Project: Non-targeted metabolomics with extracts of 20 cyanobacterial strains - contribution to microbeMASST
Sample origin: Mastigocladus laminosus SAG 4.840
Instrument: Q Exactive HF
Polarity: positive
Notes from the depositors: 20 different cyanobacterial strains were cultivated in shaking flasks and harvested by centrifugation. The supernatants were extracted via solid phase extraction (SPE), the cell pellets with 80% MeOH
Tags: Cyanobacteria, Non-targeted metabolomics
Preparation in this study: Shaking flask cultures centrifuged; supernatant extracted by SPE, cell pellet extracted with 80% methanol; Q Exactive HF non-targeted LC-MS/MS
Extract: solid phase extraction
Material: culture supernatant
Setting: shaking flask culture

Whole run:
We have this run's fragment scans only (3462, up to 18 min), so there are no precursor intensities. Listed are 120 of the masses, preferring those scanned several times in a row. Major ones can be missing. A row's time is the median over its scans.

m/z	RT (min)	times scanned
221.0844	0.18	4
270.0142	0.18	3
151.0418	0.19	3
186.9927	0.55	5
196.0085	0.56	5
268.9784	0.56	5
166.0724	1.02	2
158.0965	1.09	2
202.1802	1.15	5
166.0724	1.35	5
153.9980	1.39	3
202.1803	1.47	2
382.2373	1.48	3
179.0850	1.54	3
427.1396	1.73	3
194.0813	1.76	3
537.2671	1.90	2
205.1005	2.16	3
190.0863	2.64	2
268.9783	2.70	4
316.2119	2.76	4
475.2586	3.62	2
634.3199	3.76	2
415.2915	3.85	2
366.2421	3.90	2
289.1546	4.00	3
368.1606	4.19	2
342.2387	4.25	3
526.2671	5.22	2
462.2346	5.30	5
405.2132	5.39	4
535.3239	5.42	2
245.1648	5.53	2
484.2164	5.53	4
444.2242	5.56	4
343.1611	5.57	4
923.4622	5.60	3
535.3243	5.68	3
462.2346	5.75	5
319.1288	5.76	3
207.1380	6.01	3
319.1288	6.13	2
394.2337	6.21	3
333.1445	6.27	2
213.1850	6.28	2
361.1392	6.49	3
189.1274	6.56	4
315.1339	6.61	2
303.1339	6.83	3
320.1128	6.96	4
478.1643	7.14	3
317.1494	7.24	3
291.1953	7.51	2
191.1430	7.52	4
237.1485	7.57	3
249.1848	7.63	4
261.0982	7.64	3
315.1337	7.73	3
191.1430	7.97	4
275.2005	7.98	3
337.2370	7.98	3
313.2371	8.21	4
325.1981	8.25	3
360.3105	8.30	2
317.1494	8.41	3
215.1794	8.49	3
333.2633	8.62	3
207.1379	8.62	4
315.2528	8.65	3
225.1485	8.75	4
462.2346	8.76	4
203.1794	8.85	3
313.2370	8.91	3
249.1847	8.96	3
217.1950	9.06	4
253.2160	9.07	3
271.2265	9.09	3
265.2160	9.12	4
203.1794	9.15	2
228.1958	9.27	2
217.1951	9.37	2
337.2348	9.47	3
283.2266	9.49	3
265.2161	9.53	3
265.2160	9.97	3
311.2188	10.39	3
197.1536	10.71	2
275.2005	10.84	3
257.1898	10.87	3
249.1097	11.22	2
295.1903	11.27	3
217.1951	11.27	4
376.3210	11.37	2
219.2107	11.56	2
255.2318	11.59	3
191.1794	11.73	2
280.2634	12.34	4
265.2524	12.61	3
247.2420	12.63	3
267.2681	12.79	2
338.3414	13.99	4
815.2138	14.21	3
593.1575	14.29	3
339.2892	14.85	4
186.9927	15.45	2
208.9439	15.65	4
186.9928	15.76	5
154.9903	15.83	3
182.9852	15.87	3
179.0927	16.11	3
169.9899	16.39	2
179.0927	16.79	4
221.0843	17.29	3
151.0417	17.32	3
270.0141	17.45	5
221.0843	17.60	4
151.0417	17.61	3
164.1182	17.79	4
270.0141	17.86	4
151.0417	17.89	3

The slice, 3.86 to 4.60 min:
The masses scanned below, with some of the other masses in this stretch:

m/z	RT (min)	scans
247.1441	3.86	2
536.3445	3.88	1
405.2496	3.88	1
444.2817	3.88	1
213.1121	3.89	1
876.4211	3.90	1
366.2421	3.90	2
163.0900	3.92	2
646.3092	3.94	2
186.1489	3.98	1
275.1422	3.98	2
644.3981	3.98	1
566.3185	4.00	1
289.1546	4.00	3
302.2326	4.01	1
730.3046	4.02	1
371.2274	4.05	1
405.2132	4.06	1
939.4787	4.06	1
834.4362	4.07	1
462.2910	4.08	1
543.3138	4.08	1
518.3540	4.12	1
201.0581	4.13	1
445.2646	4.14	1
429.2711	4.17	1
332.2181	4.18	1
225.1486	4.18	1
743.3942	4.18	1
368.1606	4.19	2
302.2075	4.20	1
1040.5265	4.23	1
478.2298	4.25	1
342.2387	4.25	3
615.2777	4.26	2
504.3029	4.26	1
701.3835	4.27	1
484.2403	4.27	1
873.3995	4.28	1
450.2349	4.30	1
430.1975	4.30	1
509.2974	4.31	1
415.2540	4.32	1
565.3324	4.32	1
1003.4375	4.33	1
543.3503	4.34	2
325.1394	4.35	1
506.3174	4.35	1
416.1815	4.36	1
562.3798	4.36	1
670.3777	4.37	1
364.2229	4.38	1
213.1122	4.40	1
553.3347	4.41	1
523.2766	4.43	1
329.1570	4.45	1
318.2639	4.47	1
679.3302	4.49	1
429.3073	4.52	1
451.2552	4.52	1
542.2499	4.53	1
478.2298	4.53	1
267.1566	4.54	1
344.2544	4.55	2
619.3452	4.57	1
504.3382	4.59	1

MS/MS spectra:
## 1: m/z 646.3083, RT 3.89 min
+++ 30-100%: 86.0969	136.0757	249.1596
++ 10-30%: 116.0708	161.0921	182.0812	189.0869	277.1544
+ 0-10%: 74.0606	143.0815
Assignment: Ion C31H44N5O10+, likely [M+H]+ of C31H43N5O10; structure open.
Chance of each structure for C31H43N5O10 [M+H]+:
CCC(C)C(NC(=O)C(N)Cc1ccc(O)cc1)C(=O)NC(CO)C(=O)NC(C(=O)NC(Cc1ccc(O)cc1)C(=O)O)C(C)O (in silico): 0.18
other: 0.82
Peak assignments:
74.0606 = C3H8NO+
86.0969 = C5H12N+
116.0708 = C5H10NO2+
136.0757 = C8H10NO+
143.0815 = C6H11N2O2+
161.0921 = C6H13N2O3+
182.0812 = C9H12NO3+
189.0869 = C7H13N2O4+
249.1596 = C14H21N2O2+
277.1544 = C15H21N2O3+

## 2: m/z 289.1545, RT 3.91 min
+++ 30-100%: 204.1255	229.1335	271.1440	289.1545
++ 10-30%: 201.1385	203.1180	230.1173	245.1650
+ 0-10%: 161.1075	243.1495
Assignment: Ion C16H21N2O3+, likely [M+H]+ of C16H20N2O3; structure open.
Peak assignments:
161.1075 = C10H13N2+
201.1385 = C13H17N2+ loss of C3H4O3
203.1180 = C12H15N2O+ loss of C4H6O2
204.1255 = C12H16N2O+•
229.1335 = C14H17N2O+ loss of C2H4O2
230.1173 = C14H16NO2+ loss of C2H5NO
243.1495 = C15H19N2O+ loss of CH2O2
245.1650 = C15H21N2O+ loss of CO2
271.1440 = C16H19N2O2+ loss of H2O
289.1545 = C16H21N2O3+ (precursor)

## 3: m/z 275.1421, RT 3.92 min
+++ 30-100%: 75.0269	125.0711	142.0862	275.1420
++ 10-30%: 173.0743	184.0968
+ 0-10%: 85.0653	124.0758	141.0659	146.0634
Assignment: Ion formula C12H23N2O3S+; adduct and structure open. Class: Carboxylic acids and derivatives.
Peak assignments:
75.0269 = C3H7S+
85.0653 = C5H9O+
124.0758 = C7H10NO+
125.0711 = C6H9N2O+
141.0659 = C6H9N2O2+
142.0862 = C7H12NO2+
146.0634 = C6H12NOS+
173.0743 = C7H13N2OS+
184.0968 = C9H14NO3+ loss of C3H9NS
275.1420 = C12H23N2O3S+ (precursor)

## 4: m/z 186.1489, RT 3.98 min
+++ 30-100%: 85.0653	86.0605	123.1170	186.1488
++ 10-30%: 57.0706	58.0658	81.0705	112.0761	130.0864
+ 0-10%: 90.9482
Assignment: Ion formula C10H20NO2+; adduct and structure open.
Peak assignments:
57.0706 = C4H9+
58.0658 = C3H8N+
81.0705 = C6H9+
85.0653 = C5H9O+
86.0605 = C4H8NO+
112.0761 = C6H10NO+ loss of C4H10O
123.1170 = C9H15+ loss of CH5NO2
130.0864 = C6H12NO2+ loss of C4H8
186.1488 = C10H20NO2+ (precursor)

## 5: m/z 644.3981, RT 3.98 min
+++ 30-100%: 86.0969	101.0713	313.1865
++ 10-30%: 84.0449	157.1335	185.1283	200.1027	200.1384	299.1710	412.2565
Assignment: Ion C29H54N7O9+, likely [M+H]+ of C29H53N7O9; structure open. Class: Carboxylic acids and derivatives.
Peak assignments:
84.0449 = C4H6NO+
86.0969 = C5H12N+
101.0713 = C4H9N2O+
157.1335 = C8H17N2O+
185.1283 = C9H17N2O2+
200.1027 = C8H14N3O3+
299.1710 = C12H27O8+
313.1865 = C13H29O8+
412.2565 = C19H34N5O5+

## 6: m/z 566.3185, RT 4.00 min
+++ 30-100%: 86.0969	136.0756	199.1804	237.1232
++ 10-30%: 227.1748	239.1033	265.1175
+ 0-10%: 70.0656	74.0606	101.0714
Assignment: Ion C27H44N5O8+, likely [M+H]+ of C27H43N5O8; structure open.
Peak assignments:
70.0656 = C4H8N+
74.0606 = C3H8NO+
86.0969 = C5H12N+
101.0714 = C4H9N2O+
136.0756 = C8H10NO+
199.1804 = C11H23N2O+
237.1232 = C12H17N2O3+
239.1033 = C11H15N2O4+
265.1175 = C11H15N5O3+•

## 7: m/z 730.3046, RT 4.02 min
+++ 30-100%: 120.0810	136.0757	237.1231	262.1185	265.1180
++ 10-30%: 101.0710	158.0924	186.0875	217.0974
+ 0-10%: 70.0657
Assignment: By mass alone: 158.0924 C6H12N3O2+, 136.0757 C8H10NO+, 120.0810 C8H10N+, 101.0710 C4H9N2O+, 70.0657 C4H8N+. No confident formula. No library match.

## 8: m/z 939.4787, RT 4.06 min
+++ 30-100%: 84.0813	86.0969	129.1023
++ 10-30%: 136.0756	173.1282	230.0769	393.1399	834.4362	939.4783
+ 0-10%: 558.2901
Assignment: By mass alone: 136.0756 C8H10NO+, 129.1023 C6H13N2O+, 86.0969 C5H12N+, 84.0813 C5H10N+. No confident formula. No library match.

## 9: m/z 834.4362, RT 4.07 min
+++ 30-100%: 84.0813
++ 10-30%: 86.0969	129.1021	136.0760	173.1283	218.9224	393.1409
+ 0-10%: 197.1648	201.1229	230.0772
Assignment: By mass alone: 136.0760 C8H10NO+, 129.1021 C6H13N2O+, 86.0969 C5H12N+, 84.0813 C5H10N+. No confident formula. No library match.

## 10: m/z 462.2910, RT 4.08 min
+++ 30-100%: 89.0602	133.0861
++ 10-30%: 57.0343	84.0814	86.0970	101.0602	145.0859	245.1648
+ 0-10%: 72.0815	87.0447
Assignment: Ion formula C19H44NO11+; adduct and structure open. Class: Glycerolipids.
Peak assignments:
57.0343 = C3H5O+
87.0447 = C4H7O2+
89.0602 = C4H9O2+
101.0602 = C5H9O2+
133.0861 = C6H13O3+
145.0859 = C7H13O3+

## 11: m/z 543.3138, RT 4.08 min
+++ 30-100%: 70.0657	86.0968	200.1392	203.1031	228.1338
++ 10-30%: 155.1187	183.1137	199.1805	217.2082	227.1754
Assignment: Ion C24H43N6O8+, likely [M+H]+ of C24H42N6O8; structure open.
Peak assignments:
70.0657 = C4H8N+
86.0968 = C5H12N+
155.1187 = C8H15N2O+
183.1137 = C9H15N2O2+
199.1805 = C11H23N2O+
200.1392 = C9H18N3O2+
203.1031 = C8H15N2O4+
227.1754 = C12H23N2O2+
228.1338 = C8H16N6O2+•

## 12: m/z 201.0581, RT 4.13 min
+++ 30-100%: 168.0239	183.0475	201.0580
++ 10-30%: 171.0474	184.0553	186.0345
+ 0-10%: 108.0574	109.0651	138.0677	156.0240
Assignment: Ion C9H13O3S+, likely [M+H]+ of C9H12O3S; structure open.
Peak assignments:
108.0574 = C7H8O+•
109.0651 = C7H9O+ loss of C2H4O2S
138.0677 = C8H10O2+•
156.0240 = C7H8O2S+•
168.0239 = C8H8O2S+•
171.0474 = C8H11O2S+ loss of CH2O
183.0475 = C9H11O2S+ loss of H2O
184.0553 = C9H12O2S+•
186.0345 = C8H10O3S+•
201.0580 = C9H13O3S+ (precursor)

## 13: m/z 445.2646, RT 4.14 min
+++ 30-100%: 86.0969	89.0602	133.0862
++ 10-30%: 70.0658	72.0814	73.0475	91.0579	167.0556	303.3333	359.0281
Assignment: By mass alone: 133.0862 C6H13O3+, 89.0602 C4H9O2+, 86.0969 C5H12N+, 72.0814 C4H10N+, 70.0658 C4H8N+. No confident formula. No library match.

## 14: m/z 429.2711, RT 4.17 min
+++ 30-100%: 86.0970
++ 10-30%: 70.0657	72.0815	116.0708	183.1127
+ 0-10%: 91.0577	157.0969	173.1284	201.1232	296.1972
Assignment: Ion C20H37N4O6+, likely [M+H]+ of C20H36N4O6; structure open.
Peak assignments:
70.0657 = C4H8N+
72.0815 = C4H10N+
86.0970 = C5H12N+
116.0708 = C5H10NO2+
157.0969 = C7H13N2O2+
173.1284 = C8H17N2O2+
183.1127 = C9H15N2O2+
201.1232 = C9H17N2O3+
296.1972 = C15H26N3O3+

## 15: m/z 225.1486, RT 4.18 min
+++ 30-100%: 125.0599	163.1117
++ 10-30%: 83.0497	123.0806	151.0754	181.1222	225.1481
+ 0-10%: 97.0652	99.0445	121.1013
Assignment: Ion formula C13H21O3+; adduct and structure open.
Peak assignments:
83.0497 = C5H7O+
97.0652 = C6H9O+
99.0445 = C5H7O2+
121.1013 = C9H13+
123.0806 = C8H11O+
125.0599 = C7H9O2+
151.0754 = C9H11O2+ loss of C4H10O
163.1117 = C11H15O+ loss of C2H6O2
181.1222 = C11H17O2+ loss of C2H4O
225.1481 = C13H21O3+ (precursor)

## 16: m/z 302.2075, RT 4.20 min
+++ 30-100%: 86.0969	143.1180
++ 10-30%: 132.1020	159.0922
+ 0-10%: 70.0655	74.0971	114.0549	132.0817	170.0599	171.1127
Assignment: Ion C14H28N3O4+, likely [M+H]+ of C14H27N3O4; structure open.
Chance of each structure for C14H27N3O4 [M+H]+:
CC(C)CC(N)C(=O)NCC(=O)NC(CC(C)C)C(=O)O: 0.13
Leu-Gly-Ile, CCC(C)C(NC(=O)CNC(=O)C(N)CC(C)C)C(=O)O: 0.08
Ile-Gly-Leu, CCC(C)C(N)C(=O)NCC(=O)NC(CC(C)C)C(=O)O: 0.07
Ile-Gly-Ile, CCC(C)C(N)C(=O)NCC(=O)NC(C(=O)O)C(C)CC: 0.05
other: 0.67
Peak assignments:
70.0655 = C4H8N+
74.0971 = C4H12N+
86.0969 = C5H12N+
132.1020 = C6H14NO2+
143.1180 = C7H15N2O+
159.0922 = C10H11N2+
171.1127 = C8H15N2O2+

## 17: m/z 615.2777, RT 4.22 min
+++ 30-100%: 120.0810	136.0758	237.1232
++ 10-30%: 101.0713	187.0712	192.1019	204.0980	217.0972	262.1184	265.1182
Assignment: By mass alone: 136.0758 C8H10NO+, 120.0810 C8H10N+, 101.0713 C4H9N2O+. No confident formula. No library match.

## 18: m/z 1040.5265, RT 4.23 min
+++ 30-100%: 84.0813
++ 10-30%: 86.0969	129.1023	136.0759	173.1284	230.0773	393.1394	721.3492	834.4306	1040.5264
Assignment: By mass alone: 173.1284 C8H17N2O2+, 136.0759 C8H10NO+, 129.1023 C6H13N2O+, 86.0969 C5H12N+, 84.0813 C5H10N+. No confident formula. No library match.

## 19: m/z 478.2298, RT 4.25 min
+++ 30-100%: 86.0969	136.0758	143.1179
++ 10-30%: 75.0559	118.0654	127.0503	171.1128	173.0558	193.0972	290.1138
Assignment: Best ion formula, uncertain: C22H32N5O7+.
Peak assignments:
75.0559 = C2H7N2O+
86.0969 = C5H12N+
118.0654 = C8H8N+
127.0503 = C5H7N2O2+
136.0758 = C8H10NO+
143.1179 = C7H15N2O+
171.1128 = C8H15N2O2+
173.0558 = C6H9N2O4+
193.0972 = C10H13N2O2+
290.1138 = C14H16N3O4+

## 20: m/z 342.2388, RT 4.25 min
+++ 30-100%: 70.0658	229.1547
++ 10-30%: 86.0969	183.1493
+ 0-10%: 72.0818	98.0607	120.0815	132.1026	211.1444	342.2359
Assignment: Level 2: diprotin A | C17H31N3O4 | [M+H]+ | C1CCN(C(=O)C(N)C(C)CC)C1C(=O)NC(C(=O)O)C(C)CC No standard was run, so an isomer is possible. Belongs to Carboxylic acids and derivatives.
Peak assignments:
70.0658 = C4H8N+
86.0969 = C5H12N+
98.0607 = C5H8NO+
132.1026 = C6H14NO2+
183.1493 = C10H19N2O+
211.1444 = C11H19N2O2+
229.1547 = C11H21N2O3+
342.2359 = C17H32N3O4+ (precursor)

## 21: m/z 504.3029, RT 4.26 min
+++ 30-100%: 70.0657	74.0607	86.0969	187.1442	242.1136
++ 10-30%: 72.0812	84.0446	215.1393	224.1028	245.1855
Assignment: Best ion formula, uncertain: C22H42N5O8+.
Peak assignments:
70.0657 = C4H8N+
72.0812 = C4H10N+
74.0607 = C3H8NO+
84.0446 = C4H6NO+
86.0969 = C5H12N+
187.1442 = C9H19N2O2+
215.1393 = C10H19N2O3+
224.1028 = C10H14N3O3+
242.1136 = C10H16N3O4+

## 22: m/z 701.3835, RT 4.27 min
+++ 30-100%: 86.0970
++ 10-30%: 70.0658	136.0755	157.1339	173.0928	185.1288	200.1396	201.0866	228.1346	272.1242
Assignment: By mass alone: 173.0928 C7H13N2O3+, 157.1339 C8H17N2O+, 86.0970 C5H12N+. No confident formula. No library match.

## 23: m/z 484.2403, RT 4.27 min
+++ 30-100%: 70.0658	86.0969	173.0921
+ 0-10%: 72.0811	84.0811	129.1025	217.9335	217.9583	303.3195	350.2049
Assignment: By mass alone: 173.0921 C7H13N2O3+, 129.1025 C6H13N2O+, 86.0969 C5H12N+, 84.0811 C5H10N+, 70.0658 C4H8N+. Formula candidates: C21H34N5O8+, score 0.15. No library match.

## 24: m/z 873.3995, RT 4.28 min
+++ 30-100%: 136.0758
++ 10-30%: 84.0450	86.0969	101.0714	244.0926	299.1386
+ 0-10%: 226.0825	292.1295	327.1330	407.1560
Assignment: By mass alone: 136.0758 C8H10NO+, 101.0714 C4H9N2O+, 86.0969 C5H12N+, 84.0450 C4H6NO+. No confident formula. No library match.

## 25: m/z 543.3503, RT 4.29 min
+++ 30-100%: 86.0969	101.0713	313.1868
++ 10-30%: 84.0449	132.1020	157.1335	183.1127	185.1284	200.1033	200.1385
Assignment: Ion C25H47N6O7+, likely [M+H]+ of C25H46N6O7; structure open. Class: Carboxylic acids and derivatives.
Peak assignments:
84.0449 = C4H6NO+
86.0969 = C5H12N+
101.0713 = C4H9N2O+
132.1020 = C6H14NO2+
157.1335 = C8H17N2O+
183.1127 = C9H15N2O2+
185.1284 = C9H17N2O2+
200.1033 = C8H14N3O3+

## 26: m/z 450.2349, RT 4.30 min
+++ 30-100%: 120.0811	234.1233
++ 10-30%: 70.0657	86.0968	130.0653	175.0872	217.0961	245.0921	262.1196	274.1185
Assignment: Ion C21H32N5O6+, likely [M+H]+ of C21H31N5O6; structure open. Class: Polypeptides.
Chance of each structure for C21H31N5O6 [M+H]+:
CC(NC(=O)C(Cc1ccccc1)NC(=O)C(N)CC(N)=O)C(=O)NC(C(=O)O)C(C)C (in silico): 0.18
other: 0.82
Peak assignments:
70.0657 = C4H8N+
86.0968 = C5H12N+
120.0811 = C8H10N+
130.0653 = C9H8N+
175.0872 = C10H11N2O+
217.0961 = C10H11N5O+•
234.1233 = C12H16N3O2+
245.0921 = C13H13N2O3+
262.1196 = C13H16N3O3+
274.1185 = C14H16N3O3+

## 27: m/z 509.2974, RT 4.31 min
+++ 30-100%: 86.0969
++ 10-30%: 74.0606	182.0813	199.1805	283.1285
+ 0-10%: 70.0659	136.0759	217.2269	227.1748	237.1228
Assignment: Ion C25H41N4O7+, likely [M+H]+ of C25H40N4O7; structure open. Class: Polypeptides.
Peak assignments:
70.0659 = C4H8N+
74.0606 = C3H8NO+
86.0969 = C5H12N+
136.0759 = C8H10NO+
182.0813 = C9H12NO3+
199.1805 = C11H23N2O+

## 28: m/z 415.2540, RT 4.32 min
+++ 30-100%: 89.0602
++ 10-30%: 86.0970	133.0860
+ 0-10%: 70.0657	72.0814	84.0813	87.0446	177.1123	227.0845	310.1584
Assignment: By mass alone: 133.0860 C6H13O3+, 89.0602 C4H9O2+, 87.0446 C4H7O2+, 86.0970 C5H12N+, 84.0813 C5H10N+. No confident formula. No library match.

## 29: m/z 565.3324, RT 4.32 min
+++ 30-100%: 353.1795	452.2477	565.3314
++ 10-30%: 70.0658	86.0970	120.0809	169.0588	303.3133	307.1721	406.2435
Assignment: Comes out with scan 25, and together they fit one molecule, C25H46N6O7, as [M+H]+ there and [M+Na]+ here. So this ion is probably C25H46N6NaO7+.
Peak assignments:
70.0658 = C4H8N+
86.0970 = C5H12N+
120.0809 = C8H10N+
169.0588 = C5H10N2NaO3+
303.3133 = C16H39N4O+
406.2435 = C18H33N5NaO4+
565.3314 = C25H46N6NaO7+ (precursor)

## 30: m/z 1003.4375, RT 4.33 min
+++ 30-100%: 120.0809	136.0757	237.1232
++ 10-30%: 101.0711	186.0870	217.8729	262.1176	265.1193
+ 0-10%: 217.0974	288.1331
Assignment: By mass alone: 136.0757 C8H10NO+, 120.0809 C8H10N+, 101.0711 C4H9N2O+. No confident formula. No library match.

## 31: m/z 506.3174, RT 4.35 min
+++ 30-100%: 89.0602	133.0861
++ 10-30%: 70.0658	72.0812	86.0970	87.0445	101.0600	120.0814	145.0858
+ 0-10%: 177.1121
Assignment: Best ion formula, uncertain: C21H48NO12+.
Chance of each structure for C21H44O12 [M+NH4]+:
OCCOCCOCCOCCOCCOCC(O)COCCOCCOCCOCCO (in silico): 0.09
OCCOCCOCCOCCOCCOCCOCCOCCOCCOCC(O)CO (in silico): 0.03
other: 0.88
Peak assignments:
87.0445 = C4H7O2+
89.0602 = C4H9O2+
101.0600 = C5H9O2+
133.0861 = C6H13O3+
145.0858 = C7H13O3+
177.1121 = C8H17O4+

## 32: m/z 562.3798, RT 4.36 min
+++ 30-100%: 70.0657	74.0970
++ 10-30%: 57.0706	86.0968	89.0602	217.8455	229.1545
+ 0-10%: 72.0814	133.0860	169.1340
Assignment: By mass alone: 169.1340 C9H17N2O+, 133.0860 C6H13O3+, 89.0602 C4H9O2+, 86.0968 C5H12N+, 74.0970 C4H12N+, 72.0814 C4H10N+, 70.0657 C4H8N+. No confident formula. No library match.

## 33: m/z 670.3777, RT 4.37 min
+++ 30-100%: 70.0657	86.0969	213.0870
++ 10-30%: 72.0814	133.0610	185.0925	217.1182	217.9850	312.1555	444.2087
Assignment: Best ion formula, uncertain: C34H56NO12+. This spectrum alone may not be enough to confirm it.

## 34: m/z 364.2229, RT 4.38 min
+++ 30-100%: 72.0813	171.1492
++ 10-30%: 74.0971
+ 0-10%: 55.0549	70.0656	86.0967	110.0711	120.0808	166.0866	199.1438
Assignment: Likely Val-Val-Phe, CC(C)C(N)C(=O)NC(C(=O)NC(Cc1ccccc1)C(=O)O)C(C)C or a close isomer (C19H29N3O4, [M+H]+). Class: Polypeptides.
Peak assignments:
70.0656 = C4H8N+
72.0813 = C4H10N+
74.0971 = C4H12N+
86.0967 = C5H12N+
110.0711 = C5H8N3+
120.0808 = C8H10N+
166.0866 = C9H12NO2+
171.1492 = C9H19N2O+
199.1438 = C10H19N2O2+

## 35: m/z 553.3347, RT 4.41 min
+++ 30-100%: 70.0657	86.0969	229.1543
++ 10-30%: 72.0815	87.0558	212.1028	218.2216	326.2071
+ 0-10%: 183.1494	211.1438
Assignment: Ion C26H45N6O7+, likely [M+H]+ of C26H44N6O7; structure open.
Peak assignments:
70.0657 = C4H8N+
72.0815 = C4H10N+
86.0969 = C5H12N+
87.0558 = C3H7N2O+
183.1494 = C10H19N2O+
211.1438 = C11H19N2O2+
212.1028 = C9H14N3O3+
229.1543 = C11H21N2O3+
326.2071 = C14H26N6O3+•

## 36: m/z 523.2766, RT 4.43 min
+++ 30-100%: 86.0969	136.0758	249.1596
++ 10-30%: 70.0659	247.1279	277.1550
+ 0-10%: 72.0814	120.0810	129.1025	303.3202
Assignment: Ion C25H39N4O8+, likely [M+H]+ of C25H38N4O8; structure open.
Chance of each structure for C25H38N4O8 [M+H]+:
CC(C)CC(NC(=O)C(N)Cc1ccc(O)cc1)C(=O)NC(CCC(=O)O)C(=O)NC(C(=O)O)C(C)C (in silico): 0.08
CCC(C)C(NC(=O)C(N)Cc1ccc(O)cc1)C(=O)NC(CCC(=O)O)C(=O)NC(C(=O)O)C(C)C (in silico): 0.05
other: 0.87
Peak assignments:
70.0659 = C4H8N+
72.0814 = C4H10N+
86.0969 = C5H12N+
120.0810 = C8H10N+
136.0758 = C8H10NO+
249.1596 = C14H21N2O2+
277.1550 = C15H21N2O3+

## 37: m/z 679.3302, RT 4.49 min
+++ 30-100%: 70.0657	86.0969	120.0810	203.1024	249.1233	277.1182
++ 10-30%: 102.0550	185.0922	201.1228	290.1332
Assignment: By mass alone: 120.0810 C8H10N+, 102.0550 C4H8NO2+, 86.0969 C5H12N+, 70.0657 C4H8N+. No confident formula. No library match.

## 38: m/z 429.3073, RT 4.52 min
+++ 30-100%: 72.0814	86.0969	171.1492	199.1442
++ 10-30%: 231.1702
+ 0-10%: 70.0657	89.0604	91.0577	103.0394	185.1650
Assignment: Ion C21H41N4O5+, likely [M+H]+ of C21H40N4O5; structure open.
Chance of each structure for C21H40N4O5 [M+H]+:
CC(C)CC(NC(=O)C(NC(=O)C(N)C(C)C)C(C)C)C(=O)NC(C(=O)O)C(C)C (in silico): 0.09
CCC(C)C(NC(=O)C(NC(=O)C(N)C(C)C)C(C)C)C(=O)NC(C(=O)O)C(C)C (in silico): 0.03
other: 0.88
Peak assignments:
70.0657 = C4H8N+
72.0814 = C4H10N+
86.0969 = C5H12N+
103.0394 = C4H7O3+
171.1492 = C9H19N2O+
185.1650 = C10H21N2O+
199.1442 = C10H19N2O2+
231.1702 = C11H23N2O3+

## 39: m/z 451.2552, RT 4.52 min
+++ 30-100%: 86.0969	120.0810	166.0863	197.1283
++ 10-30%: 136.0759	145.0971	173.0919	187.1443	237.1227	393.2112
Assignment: Ion C22H35N4O6+, likely [M+H]+ of C22H34N4O6; structure open.
Chance of each structure for C22H34N4O6 [M+H]+:
CC(C)CC(N)C(=O)NC(C(=O)NC(C)C(=O)NC(Cc1ccccc1)C(=O)O)C(C)O (in silico): 0.14
CCC(C)C(N)C(=O)NC(C(=O)NC(C)C(=O)NC(Cc1ccccc1)C(=O)O)C(C)O (in silico): 0.07
other: 0.79
Peak assignments:
86.0969 = C5H12N+
120.0810 = C8H10N+
136.0759 = C8H10NO+
145.0971 = C6H13N2O2+
166.0863 = C9H12NO2+
173.0919 = C7H13N2O3+
187.1443 = C9H19N2O2+
197.1283 = C10H17N2O2+

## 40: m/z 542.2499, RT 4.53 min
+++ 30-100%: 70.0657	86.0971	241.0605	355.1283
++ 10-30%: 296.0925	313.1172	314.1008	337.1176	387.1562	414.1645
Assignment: By mass alone: 86.0971 C5H12N+, 70.0657 C4H8N+. No confident formula. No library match.

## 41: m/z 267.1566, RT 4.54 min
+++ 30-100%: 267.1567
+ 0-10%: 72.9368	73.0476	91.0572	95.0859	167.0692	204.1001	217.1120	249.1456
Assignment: Ion formula C13H24NaO4+; adduct and structure open. A better scan would help confirm this.

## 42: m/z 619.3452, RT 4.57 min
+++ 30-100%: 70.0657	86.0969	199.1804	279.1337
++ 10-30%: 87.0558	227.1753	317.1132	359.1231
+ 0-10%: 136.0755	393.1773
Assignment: Ion C30H47N6O8+, likely [M+H]+ of C30H46N6O8; structure open.
Chance of each structure for C30H46N6O8 [M+H]+:
CCC(C)C(NC(=O)C(N)CC(C)C)C(=O)NC(CC(N)=O)C(=O)N1CCCC1C(=O)NC(Cc1ccc(O)cc1)C(=O)O (in silico): 0.11
other: 0.89
Peak assignments:
70.0657 = C4H8N+
86.0969 = C5H12N+
87.0558 = C3H7N2O+
136.0755 = C8H10NO+
199.1804 = C11H23N2O+
227.1753 = C12H23N2O2+
279.1337 = C14H19N2O4+
317.1132 = C16H17N2O5+
359.1231 = C16H17N5O5+•
393.1773 = C18H25N4O6+

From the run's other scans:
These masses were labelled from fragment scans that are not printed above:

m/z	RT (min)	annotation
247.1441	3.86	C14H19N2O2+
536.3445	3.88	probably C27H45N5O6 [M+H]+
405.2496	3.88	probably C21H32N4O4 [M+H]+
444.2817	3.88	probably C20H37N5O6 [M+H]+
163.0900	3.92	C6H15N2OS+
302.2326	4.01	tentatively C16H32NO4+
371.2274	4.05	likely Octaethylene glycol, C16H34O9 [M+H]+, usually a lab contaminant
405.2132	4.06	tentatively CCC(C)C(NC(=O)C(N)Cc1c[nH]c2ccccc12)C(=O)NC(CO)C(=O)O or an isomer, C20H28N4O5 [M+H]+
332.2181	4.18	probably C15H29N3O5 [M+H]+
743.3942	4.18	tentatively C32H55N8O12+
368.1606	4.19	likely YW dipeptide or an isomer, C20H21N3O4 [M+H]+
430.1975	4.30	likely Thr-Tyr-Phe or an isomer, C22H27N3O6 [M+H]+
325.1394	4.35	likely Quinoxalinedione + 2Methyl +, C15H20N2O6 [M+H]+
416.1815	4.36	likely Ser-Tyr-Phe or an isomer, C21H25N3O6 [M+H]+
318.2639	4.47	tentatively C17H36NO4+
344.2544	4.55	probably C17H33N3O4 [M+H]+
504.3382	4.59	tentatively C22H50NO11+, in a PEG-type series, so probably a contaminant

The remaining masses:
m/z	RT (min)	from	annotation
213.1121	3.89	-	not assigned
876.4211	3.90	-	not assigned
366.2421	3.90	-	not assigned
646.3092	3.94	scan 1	probably C31H43N5O10 [M+H]+
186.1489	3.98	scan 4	C10H20NO2+
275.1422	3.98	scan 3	C12H23N2O3S+
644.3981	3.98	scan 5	probably C29H53N7O9 [M+H]+
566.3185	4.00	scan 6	probably C27H43N5O8 [M+H]+
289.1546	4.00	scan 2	probably C16H20N2O3 [M+H]+
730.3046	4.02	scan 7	not assigned
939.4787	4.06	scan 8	not assigned
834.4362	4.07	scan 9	not assigned
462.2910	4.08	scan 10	C19H44NO11+
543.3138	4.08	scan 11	probably C24H42N6O8 [M+H]+
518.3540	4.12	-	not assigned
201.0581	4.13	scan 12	probably C9H12O3S [M+H]+
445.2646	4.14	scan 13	not assigned
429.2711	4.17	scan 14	probably C20H36N4O6 [M+H]+
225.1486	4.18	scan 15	C13H21O3+
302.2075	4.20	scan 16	probably C14H27N3O4 [M+H]+
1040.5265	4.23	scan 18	not assigned
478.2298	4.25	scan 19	tentatively C22H32N5O7+
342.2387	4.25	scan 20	putatively diprotin A or an isomer, C17H31N3O4 [M+H]+
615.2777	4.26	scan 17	not assigned
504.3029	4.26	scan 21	tentatively C22H42N5O8+
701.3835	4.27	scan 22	not assigned
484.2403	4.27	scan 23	not assigned
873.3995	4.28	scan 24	not assigned
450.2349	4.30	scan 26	probably C21H31N5O6 [M+H]+
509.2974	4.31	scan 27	probably C25H40N4O7 [M+H]+
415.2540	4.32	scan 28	not assigned
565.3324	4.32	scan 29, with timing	probably [M+Na]+ of the molecule that gives 543.3503 (C25H46N6O7)
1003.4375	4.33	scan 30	not assigned
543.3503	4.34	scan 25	probably C25H46N6O7 [M+H]+
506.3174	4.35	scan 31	tentatively C21H48NO12+
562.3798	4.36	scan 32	not assigned
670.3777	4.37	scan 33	tentatively C34H56NO12+
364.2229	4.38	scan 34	likely Val-Val-Phe or an isomer, C19H29N3O4 [M+H]+
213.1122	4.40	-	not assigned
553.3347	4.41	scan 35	probably C26H44N6O7 [M+H]+
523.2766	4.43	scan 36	probably C25H38N4O8 [M+H]+
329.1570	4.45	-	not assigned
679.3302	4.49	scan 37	not assigned
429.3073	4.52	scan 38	probably C21H40N4O5 [M+H]+
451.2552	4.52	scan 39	probably C22H34N4O6 [M+H]+
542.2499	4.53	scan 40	not assigned
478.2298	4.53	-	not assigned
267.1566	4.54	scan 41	probably C13H24NaO4+
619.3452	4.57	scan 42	probably C30H46N6O8 [M+H]+

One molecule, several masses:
- At 4.34 min, 2 masses probably come from one molecule, C25H46N6O7: 543.3503 [M+H]+ and 565.3324 [M+Na]+.